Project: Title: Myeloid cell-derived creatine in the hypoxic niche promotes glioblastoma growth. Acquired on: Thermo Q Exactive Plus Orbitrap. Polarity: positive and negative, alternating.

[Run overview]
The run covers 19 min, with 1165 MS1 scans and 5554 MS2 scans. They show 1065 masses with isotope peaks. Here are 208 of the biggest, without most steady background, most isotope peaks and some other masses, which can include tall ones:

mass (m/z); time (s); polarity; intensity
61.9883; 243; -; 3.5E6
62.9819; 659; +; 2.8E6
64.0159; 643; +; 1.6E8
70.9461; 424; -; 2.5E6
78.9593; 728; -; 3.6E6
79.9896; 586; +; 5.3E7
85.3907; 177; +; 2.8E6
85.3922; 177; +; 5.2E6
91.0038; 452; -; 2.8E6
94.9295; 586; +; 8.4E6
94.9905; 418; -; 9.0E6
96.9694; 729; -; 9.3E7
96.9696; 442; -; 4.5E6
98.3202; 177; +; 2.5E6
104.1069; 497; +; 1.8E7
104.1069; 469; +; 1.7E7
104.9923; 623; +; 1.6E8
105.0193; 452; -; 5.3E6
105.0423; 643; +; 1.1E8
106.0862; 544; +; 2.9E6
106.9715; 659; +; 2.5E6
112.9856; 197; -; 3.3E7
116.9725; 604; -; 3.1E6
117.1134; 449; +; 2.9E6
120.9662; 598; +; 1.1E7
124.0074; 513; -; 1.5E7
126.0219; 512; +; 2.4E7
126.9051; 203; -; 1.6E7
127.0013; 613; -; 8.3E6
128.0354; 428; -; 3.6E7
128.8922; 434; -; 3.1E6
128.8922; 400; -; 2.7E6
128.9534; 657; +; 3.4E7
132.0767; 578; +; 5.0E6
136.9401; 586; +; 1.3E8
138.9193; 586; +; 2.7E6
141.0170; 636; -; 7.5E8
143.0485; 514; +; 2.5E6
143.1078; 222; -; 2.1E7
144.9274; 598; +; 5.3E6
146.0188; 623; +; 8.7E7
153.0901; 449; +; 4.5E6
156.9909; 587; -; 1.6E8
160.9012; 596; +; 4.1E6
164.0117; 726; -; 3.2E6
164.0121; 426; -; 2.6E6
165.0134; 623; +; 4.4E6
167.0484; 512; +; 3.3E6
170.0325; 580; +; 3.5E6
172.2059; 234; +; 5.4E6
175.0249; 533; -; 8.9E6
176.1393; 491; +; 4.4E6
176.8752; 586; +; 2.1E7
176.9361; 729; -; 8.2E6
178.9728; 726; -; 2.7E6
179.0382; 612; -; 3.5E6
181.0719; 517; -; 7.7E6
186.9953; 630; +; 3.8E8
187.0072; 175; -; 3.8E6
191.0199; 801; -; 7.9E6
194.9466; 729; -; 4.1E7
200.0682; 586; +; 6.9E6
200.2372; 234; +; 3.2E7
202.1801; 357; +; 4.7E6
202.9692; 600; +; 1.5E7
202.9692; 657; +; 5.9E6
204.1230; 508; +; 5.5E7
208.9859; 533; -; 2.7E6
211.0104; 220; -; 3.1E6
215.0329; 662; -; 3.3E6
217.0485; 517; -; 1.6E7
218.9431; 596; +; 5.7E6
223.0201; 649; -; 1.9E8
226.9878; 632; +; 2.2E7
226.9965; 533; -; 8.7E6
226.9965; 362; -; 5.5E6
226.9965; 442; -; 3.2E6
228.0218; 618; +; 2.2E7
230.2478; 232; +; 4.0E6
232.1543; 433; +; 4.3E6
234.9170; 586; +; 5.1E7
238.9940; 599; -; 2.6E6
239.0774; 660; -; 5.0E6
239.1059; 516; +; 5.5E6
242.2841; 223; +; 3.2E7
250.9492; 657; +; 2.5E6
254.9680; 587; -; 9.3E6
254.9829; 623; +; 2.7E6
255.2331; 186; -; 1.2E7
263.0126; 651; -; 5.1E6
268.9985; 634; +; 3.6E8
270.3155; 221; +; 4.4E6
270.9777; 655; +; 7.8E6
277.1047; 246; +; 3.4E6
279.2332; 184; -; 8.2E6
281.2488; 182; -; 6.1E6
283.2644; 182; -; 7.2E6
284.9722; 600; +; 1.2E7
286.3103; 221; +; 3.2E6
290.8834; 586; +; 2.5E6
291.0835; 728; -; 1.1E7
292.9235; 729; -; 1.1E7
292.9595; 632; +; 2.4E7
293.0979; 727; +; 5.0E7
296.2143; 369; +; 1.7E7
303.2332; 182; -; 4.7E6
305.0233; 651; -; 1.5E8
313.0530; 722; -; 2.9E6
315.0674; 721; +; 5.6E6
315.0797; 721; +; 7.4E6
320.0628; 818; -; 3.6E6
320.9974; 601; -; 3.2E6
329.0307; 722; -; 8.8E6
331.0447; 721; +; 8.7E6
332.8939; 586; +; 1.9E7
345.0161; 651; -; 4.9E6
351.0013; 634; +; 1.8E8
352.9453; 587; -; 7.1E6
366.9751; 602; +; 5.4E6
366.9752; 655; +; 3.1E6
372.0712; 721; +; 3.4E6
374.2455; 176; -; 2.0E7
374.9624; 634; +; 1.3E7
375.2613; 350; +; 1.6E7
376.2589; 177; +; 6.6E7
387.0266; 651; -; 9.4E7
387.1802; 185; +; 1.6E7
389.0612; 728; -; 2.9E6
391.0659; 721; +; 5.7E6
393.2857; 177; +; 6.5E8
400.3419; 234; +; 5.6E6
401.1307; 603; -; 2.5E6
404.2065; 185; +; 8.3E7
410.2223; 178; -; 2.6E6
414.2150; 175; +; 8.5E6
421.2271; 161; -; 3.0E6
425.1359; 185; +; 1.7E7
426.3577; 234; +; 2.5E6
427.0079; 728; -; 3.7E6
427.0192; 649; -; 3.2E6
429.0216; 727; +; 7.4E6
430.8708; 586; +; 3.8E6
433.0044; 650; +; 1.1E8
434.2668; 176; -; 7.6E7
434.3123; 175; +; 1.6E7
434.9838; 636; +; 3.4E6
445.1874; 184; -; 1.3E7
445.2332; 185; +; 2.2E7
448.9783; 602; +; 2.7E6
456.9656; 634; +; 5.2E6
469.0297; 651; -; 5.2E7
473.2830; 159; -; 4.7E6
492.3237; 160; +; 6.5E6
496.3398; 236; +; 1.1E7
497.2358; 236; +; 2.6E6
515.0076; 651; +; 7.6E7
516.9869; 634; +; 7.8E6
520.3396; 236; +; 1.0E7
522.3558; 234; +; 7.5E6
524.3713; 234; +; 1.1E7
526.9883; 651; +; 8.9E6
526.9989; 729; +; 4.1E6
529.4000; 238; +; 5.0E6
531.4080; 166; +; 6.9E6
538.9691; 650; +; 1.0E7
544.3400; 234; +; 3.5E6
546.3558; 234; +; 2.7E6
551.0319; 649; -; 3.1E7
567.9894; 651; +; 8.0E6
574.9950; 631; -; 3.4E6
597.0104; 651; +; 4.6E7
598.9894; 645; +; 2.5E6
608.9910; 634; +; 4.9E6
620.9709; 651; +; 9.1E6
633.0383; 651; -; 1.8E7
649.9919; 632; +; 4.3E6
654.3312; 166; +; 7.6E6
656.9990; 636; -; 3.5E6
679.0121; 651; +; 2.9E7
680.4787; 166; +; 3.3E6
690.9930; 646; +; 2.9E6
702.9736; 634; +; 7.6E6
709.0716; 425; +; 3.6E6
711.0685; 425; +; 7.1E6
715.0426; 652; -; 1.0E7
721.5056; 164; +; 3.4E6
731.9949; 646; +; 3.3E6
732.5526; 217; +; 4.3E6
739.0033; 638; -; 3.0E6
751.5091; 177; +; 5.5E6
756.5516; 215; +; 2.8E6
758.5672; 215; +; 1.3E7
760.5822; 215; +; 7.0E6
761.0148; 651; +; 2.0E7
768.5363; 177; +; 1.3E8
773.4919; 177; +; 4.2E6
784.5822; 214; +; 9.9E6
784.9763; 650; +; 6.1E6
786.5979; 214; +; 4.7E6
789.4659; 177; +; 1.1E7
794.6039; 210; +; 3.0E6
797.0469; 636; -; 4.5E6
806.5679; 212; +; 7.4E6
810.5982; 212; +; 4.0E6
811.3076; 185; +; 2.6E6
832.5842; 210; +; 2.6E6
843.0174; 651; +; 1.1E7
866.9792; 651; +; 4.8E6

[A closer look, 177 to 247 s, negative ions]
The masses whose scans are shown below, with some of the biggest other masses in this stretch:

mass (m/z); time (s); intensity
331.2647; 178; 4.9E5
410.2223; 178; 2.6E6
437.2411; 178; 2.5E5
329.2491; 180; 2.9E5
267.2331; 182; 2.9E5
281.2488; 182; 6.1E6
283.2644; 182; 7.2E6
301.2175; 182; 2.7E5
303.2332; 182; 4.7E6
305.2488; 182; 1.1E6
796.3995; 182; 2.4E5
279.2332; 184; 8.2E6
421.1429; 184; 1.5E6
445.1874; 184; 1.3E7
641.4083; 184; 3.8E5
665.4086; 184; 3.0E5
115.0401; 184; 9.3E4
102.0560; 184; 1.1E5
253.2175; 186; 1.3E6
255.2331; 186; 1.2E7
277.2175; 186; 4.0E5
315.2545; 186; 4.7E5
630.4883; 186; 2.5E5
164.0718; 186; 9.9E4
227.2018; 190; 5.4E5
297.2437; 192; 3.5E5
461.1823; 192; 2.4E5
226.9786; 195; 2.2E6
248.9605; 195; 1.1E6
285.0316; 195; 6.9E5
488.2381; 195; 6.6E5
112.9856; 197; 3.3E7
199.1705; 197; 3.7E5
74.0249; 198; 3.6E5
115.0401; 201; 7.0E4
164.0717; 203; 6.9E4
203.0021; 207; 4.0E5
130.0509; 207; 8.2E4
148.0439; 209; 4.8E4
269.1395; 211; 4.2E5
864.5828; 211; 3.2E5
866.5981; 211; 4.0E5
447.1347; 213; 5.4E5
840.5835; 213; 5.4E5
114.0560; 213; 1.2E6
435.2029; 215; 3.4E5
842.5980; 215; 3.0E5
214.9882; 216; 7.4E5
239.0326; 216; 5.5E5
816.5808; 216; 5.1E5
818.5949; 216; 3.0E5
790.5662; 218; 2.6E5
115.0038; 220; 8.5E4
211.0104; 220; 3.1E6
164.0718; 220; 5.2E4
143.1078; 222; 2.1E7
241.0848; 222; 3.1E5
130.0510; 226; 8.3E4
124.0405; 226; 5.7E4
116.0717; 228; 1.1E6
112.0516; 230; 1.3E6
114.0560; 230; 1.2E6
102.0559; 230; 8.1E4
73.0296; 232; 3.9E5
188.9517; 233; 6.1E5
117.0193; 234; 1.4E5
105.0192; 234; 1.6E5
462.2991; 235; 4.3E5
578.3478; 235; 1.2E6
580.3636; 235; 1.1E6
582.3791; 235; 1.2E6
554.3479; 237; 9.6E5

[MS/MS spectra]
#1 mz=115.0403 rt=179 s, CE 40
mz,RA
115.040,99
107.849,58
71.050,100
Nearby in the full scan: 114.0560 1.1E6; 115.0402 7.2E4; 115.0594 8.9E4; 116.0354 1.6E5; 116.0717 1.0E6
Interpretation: C5H7O3-; most likely C5H8O3 as [M-H]-. No structure assigned. A better scan would help confirm this. (p = 0.87) The spectrum may be mixed.
Candidates for C5H8O3 [M-H]-, with the chance of each: 3-hydroxypent-2-enoic acid, CCC(O)=CC(=O)O 0.13 | 5-oxopentanoate, O=CCCCC(=O)O 0.07 | other 0.80
Fragment ions: 71.050 = C4H7O- | 115.040 = precursor

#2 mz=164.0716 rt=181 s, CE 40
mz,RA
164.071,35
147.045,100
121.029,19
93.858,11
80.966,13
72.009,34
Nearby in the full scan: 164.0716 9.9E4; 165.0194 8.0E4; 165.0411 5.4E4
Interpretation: [M-H]- of C9H11NO2; a weak lead is Phenylalanine, NC(Cc1ccccc1)C(=O)O or something close to it. (p = 0.64).
Candidates for C9H11NO2 [M-H]-, with the chance of each: Phenylalanine, NC(Cc1ccccc1)C(=O)O 0.34 | other 0.66
Fragment ions: 72.009 = C2H2NO2- | 121.029 = C7H5O2- | 147.045 = C9H7O2- | 164.071 = precursor

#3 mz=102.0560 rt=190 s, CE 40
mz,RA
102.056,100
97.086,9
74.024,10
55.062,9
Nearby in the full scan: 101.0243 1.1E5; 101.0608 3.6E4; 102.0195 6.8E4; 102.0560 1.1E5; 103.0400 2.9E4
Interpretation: C4H8NO2-; most likely C4H9NO2 as [M-H]-. No structure assigned.

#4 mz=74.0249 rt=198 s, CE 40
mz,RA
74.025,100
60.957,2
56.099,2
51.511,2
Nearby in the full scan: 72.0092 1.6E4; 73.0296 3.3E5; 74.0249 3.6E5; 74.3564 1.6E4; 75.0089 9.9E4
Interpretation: Tentative composition C2H4NO2-. May be an in-source fragment.

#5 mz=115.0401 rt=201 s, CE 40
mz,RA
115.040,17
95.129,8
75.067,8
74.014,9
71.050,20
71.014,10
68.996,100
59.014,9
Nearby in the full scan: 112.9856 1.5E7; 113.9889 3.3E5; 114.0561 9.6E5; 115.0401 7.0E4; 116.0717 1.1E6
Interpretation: C5H7O3-; most likely C5H8O3 as [M-H]-. No structure assigned. The spectrum may be mixed.

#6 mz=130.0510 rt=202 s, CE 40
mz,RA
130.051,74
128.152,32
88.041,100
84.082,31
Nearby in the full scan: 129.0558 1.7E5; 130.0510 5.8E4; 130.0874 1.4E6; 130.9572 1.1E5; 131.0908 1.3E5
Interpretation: C5H8NO3-; most likely C5H9NO3 as [M-H]-. No structure assigned. (p = 0.88) The spectrum may be mixed.
Candidates for C5H9NO3 [M-H]-, with the chance of each: N-acetylalanine, CC(=O)NC(C)C(=O)O 0.41 | 2-(1-hydroxyethenylamino)propanoic acid, C=C(O)NC(C)C(=O)O 0.17 | N-Acetyl-beta-alanine, CC(=O)NCCC(=O)O 0.12 | other 0.30
Fragment ions: 88.041 = C3H6NO2- | 130.051 = precursor

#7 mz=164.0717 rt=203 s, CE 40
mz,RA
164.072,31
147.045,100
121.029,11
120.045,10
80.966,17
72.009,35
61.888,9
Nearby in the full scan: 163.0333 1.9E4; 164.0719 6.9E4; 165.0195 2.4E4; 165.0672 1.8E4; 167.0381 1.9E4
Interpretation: [M-H]- of C9H11NO2; probably Phenylalanine, NC(Cc1ccccc1)C(=O)O or a near isomer. (p = 0.84).
Candidates for C9H11NO2 [M-H]-, with the chance of each: Phenylalanine, NC(Cc1ccccc1)C(=O)O 0.45 | other 0.55
Fragment ions: 72.009 = C2H2NO2- | 120.045 = C7H6NO- | 121.029 = C7H5O2- | 147.045 = C9H7O2- | 164.072 = precursor

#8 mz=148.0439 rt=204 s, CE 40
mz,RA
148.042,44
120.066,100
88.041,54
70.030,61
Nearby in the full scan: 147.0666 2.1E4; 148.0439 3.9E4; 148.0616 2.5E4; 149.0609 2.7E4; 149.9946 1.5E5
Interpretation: The ion is C5H10NO2S-. (p = 0.92).
Fragment ions: 70.030 = C3H4NO- | 88.041 = C3H6NO2-

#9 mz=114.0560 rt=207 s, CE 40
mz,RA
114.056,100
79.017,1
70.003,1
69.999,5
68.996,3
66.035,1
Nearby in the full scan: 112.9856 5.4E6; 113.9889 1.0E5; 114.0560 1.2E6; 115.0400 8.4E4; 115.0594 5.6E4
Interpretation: The ion is C5H8NO2-.

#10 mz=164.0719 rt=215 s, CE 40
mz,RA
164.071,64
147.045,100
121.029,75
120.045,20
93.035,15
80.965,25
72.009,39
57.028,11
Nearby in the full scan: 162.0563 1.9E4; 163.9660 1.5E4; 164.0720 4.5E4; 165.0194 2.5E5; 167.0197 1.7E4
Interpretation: [M-H]- of C9H11NO2; probably Phenylalanine, NC(Cc1ccccc1)C(=O)O or a near isomer. (p = 0.86).
Candidates for C9H11NO2 [M-H]-, with the chance of each: Phenylalanine, NC(Cc1ccccc1)C(=O)O 0.46 | other 0.54
Fragment ions: 72.009 = C2H2NO2- | 93.035 = C6H5O- | 120.045 = C7H6NO- | 121.029 = C7H5O2- | 147.045 = C9H7O2- | 164.071 = precursor

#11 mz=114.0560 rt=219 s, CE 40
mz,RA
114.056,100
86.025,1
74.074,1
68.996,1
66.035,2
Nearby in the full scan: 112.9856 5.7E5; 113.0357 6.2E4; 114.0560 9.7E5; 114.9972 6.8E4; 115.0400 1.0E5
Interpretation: C5H8NO2-; most likely C5H9NO2 as [M-H]-. No structure assigned. (p = 0.89).
Candidates for C5H9NO2 [M-H]-, with the chance of each: Pleurocybellaziridin, CC1(C)NC1C(=O)O 0.12 | N-Allylglycine, C=CCNCC(=O)O 0.03 | other 0.85
Fragment ions: 66.035 = C4H4N- | 86.025 = C3H4NO2- | 114.056 = precursor

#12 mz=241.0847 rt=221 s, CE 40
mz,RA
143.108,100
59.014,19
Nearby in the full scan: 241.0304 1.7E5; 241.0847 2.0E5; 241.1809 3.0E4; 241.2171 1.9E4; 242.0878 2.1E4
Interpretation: Tentative composition C8H18O6P-. (p = 0.63) The spectrum may be mixed.
Fragment ions: 59.014 = C2H3O2- | 143.108 = C8H15O2-

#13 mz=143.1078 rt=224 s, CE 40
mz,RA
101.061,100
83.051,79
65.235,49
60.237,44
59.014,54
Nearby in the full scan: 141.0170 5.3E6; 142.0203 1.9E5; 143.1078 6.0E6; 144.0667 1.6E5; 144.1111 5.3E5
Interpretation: C8H15O2-; most likely C8H16O2 as [M-H]-. No structure assigned. (p = 0.99).
Candidates for C8H16O2 [M-H]-, with the chance of each: Isopropyl isovalerate, CC(C)CC(=O)OC(C)C 0.25 | Propyl isovalerate, CCCOC(=O)CC(C)C 0.11 | Propyl valerate, CCCCC(=O)OCCC 0.09 | propan-2-yl (2R)-2-methylbutanoate, CCC(C)C(=O)OC(C)C 0.06 | oct-1-ene-4,4-diol, C=CCC(O)(O)CCCC 0.03 | other 0.46
Fragment ions: 59.014 = C2H3O2- | 83.051 = C5H7O- | 101.061 = C5H9O2-

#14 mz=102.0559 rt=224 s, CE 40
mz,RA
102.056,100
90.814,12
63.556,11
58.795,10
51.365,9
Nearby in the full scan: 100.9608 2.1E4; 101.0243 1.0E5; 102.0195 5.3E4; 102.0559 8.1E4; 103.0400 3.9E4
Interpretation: The ion is C4H8NO2-. A better scan would help confirm this.

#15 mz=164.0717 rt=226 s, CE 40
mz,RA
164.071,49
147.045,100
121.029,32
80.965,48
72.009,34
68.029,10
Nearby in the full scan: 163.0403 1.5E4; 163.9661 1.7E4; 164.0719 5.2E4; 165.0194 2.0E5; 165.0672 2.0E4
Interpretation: [M-H]- of C9H11NO2; probably Phenylalanine, NC(Cc1ccccc1)C(=O)O or a near isomer. (p = 0.86).
Candidates for C9H11NO2 [M-H]-, with the chance of each: Phenylalanine, NC(Cc1ccccc1)C(=O)O 0.46 | other 0.54
Fragment ions: 72.009 = C2H2NO2- | 121.029 = C7H5O2- | 147.045 = C9H7O2- | 164.071 = precursor

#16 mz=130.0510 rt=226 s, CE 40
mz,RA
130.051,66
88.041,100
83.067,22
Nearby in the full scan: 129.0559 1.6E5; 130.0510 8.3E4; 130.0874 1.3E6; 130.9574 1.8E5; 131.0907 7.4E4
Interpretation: C5H8NO3-; most likely C5H9NO3 as [M-H]-. No structure assigned. A better scan would help confirm this. (p = 0.82) The spectrum may be mixed.
Candidates for C5H9NO3 [M-H]-, with the chance of each: N-acetylalanine, CC(=O)NC(C)C(=O)O 0.35 | 2-(1-hydroxyethenylamino)propanoic acid, C=C(O)NC(C)C(=O)O 0.14 | N-Acetyl-beta-alanine, CC(=O)NCCC(=O)O 0.13 | other 0.38
Fragment ions: 88.041 = C3H6NO2- | 130.051 = precursor

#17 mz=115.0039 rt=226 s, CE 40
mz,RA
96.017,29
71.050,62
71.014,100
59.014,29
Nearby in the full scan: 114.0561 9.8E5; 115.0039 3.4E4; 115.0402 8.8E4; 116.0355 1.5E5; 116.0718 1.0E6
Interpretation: [M-H]- of C4H4O4; a weak lead is Fumaric acid, O=C(O)C=CC(=O)O or something close to it. (p = 0.66) The spectrum may be mixed.
Candidates for C4H4O4 [M-H]-, with the chance of each: Fumaric acid, O=C(O)C=CC(=O)O 0.33 | other 0.67
Fragment ions: 59.014 = C2H3O2- | 71.014 = C3H3O2-

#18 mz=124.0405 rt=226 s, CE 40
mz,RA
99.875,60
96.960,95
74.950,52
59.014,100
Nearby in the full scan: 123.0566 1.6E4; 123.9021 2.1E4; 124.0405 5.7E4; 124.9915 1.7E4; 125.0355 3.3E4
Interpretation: C6H6NO2-; most likely C6H7NO2 as [M-H]-. No structure assigned. Some main peaks are unassigned, so the spectrum may be mixed.

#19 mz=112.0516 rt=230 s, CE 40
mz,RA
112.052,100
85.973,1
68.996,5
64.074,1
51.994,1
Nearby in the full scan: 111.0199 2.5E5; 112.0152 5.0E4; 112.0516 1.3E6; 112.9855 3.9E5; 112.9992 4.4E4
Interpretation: Tentative composition C4H6N3O-.

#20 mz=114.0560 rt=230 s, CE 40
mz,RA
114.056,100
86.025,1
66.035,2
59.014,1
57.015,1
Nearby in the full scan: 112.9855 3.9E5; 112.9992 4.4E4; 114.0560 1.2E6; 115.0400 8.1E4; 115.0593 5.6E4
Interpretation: C5H8NO2-; most likely C5H9NO2 as [M-H]-. No structure assigned. (p = 0.90).
Candidates for C5H9NO2 [M-H]-, with the chance of each: N-Allylglycine, C=CCNCC(=O)O 0.06 | 1-Aminocyclobutanecarboxylic acid, NC1(C(=O)O)CCC1 0.04 | other 0.90
Fragment ions: 59.014 = C2H3O2- | 66.035 = C4H4N- | 86.025 = C3H4NO2- | 114.056 = precursor

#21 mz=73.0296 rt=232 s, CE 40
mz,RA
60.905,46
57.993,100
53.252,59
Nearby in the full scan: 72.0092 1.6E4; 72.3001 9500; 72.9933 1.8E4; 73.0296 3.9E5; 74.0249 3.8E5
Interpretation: The ion is C3H5O2-. May be an in-source fragment. Some main peaks are unassigned, so the spectrum may be mixed.

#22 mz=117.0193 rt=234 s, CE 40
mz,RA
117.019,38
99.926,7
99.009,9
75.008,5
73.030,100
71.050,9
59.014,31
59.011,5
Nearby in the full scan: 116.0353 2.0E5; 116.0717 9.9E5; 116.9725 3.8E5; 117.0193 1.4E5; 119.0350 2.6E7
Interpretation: The ion is C4H5O4-. (p = 1.00).
Fragment ions: 59.014 = C2H3O2- | 73.030 = C3H5O2- | 75.008 = C2H3O3- | 99.009 = C4H3O3- | 117.019 = precursor

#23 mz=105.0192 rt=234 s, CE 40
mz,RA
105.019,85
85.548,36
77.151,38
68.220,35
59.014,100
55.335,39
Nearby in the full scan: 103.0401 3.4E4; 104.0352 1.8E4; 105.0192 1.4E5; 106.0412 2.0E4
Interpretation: The ion is C3H5O4-. A better scan would help confirm this.

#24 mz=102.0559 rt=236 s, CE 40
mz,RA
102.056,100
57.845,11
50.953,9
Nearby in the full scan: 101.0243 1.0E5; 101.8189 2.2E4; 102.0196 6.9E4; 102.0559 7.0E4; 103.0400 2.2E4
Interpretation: The ion is C4H8NO2-. A better scan would help confirm this. The spectrum may be mixed.

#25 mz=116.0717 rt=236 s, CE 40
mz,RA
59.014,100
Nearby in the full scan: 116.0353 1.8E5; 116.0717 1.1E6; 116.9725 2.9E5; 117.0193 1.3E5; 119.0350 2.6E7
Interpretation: The ion is C5H10NO2-. (p = 1.00).
Fragment ions: 59.014 = C2H3O2-

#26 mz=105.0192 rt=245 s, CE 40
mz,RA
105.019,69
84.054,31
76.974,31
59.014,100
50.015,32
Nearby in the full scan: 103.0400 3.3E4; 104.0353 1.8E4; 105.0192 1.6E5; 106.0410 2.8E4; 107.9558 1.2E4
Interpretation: The ion is C3H5O4-. (p = 1.00).
Fragment ions: 59.014 = C2H3O2- | 105.019 = precursor

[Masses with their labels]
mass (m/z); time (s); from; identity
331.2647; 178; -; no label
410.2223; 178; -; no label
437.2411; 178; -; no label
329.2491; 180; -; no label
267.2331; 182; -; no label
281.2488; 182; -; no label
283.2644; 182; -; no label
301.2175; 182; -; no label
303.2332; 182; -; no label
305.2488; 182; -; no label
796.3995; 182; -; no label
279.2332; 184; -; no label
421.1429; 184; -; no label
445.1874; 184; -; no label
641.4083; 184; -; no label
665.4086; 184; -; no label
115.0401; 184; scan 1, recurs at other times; probably C5H8O3 [M-H]- (the spectrum may be mixed) (perhaps background, or a peak's tail)
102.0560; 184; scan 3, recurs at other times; probably C4H9NO2 [M-H]- (perhaps background, or a peak's tail)
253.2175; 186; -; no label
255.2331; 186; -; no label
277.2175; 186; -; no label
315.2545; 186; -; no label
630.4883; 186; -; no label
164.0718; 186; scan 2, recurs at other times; tentatively Phenylalanine or an isomer, C9H11NO2 [M-H]- (perhaps background, or a peak's tail)
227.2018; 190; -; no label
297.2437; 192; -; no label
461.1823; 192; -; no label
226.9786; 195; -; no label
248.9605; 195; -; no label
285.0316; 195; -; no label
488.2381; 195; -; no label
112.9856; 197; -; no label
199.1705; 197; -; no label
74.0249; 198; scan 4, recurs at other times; tentatively C2H4NO2- (perhaps background, or a peak's tail)
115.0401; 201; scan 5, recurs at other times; probably C5H8O3 [M-H]- (the spectrum may be mixed) (perhaps background, or a peak's tail)
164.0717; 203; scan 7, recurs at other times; likely Phenylalanine or an isomer, C9H11NO2 [M-H]- (perhaps background, or a peak's tail)
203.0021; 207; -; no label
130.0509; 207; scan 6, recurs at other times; probably C5H9NO3 [M-H]- (the spectrum may be mixed) (perhaps background, or a peak's tail)
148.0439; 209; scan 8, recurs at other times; C5H10NO2S- (perhaps background, or a peak's tail)
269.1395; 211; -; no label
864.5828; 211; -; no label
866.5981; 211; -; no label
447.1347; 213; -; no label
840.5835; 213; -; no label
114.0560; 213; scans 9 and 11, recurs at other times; probably C5H9NO2 [M-H]- (perhaps background, or a peak's tail)
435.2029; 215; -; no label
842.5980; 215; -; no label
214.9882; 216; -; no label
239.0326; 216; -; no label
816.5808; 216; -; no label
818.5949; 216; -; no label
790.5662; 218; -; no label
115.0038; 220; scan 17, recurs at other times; tentatively Fumaric acid or an isomer, C4H4O4 [M-H]- (the spectrum may be mixed) (perhaps background, or a peak's tail)
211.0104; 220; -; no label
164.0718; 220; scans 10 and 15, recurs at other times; likely Phenylalanine or an isomer, C9H11NO2 [M-H]- (perhaps background, or a peak's tail)
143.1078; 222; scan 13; probably C8H16O2 [M-H]-
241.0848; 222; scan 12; tentatively C8H18O6P- (the spectrum may be mixed)
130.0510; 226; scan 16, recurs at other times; probably C5H9NO3 [M-H]- (the spectrum may be mixed) (perhaps background, or a peak's tail)
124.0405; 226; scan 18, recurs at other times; probably C6H7NO2 [M-H]- (the spectrum may be mixed) (perhaps background, or a peak's tail)
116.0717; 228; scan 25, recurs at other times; C5H10NO2- (perhaps background, or a peak's tail)
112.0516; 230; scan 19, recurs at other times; tentatively C4H6N3O- (perhaps background, or a peak's tail)
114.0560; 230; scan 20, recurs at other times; probably C5H9NO2 [M-H]- (perhaps background, or a peak's tail)
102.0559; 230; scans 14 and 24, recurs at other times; probably C4H8NO2- (perhaps background, or a peak's tail)
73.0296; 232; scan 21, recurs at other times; probably C3H5O2- (the spectrum may be mixed) (perhaps background, or a peak's tail)
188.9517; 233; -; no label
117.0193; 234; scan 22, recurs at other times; C4H5O4- (perhaps background, or a peak's tail)
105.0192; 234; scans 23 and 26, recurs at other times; probably C3H5O4- (perhaps background, or a peak's tail)
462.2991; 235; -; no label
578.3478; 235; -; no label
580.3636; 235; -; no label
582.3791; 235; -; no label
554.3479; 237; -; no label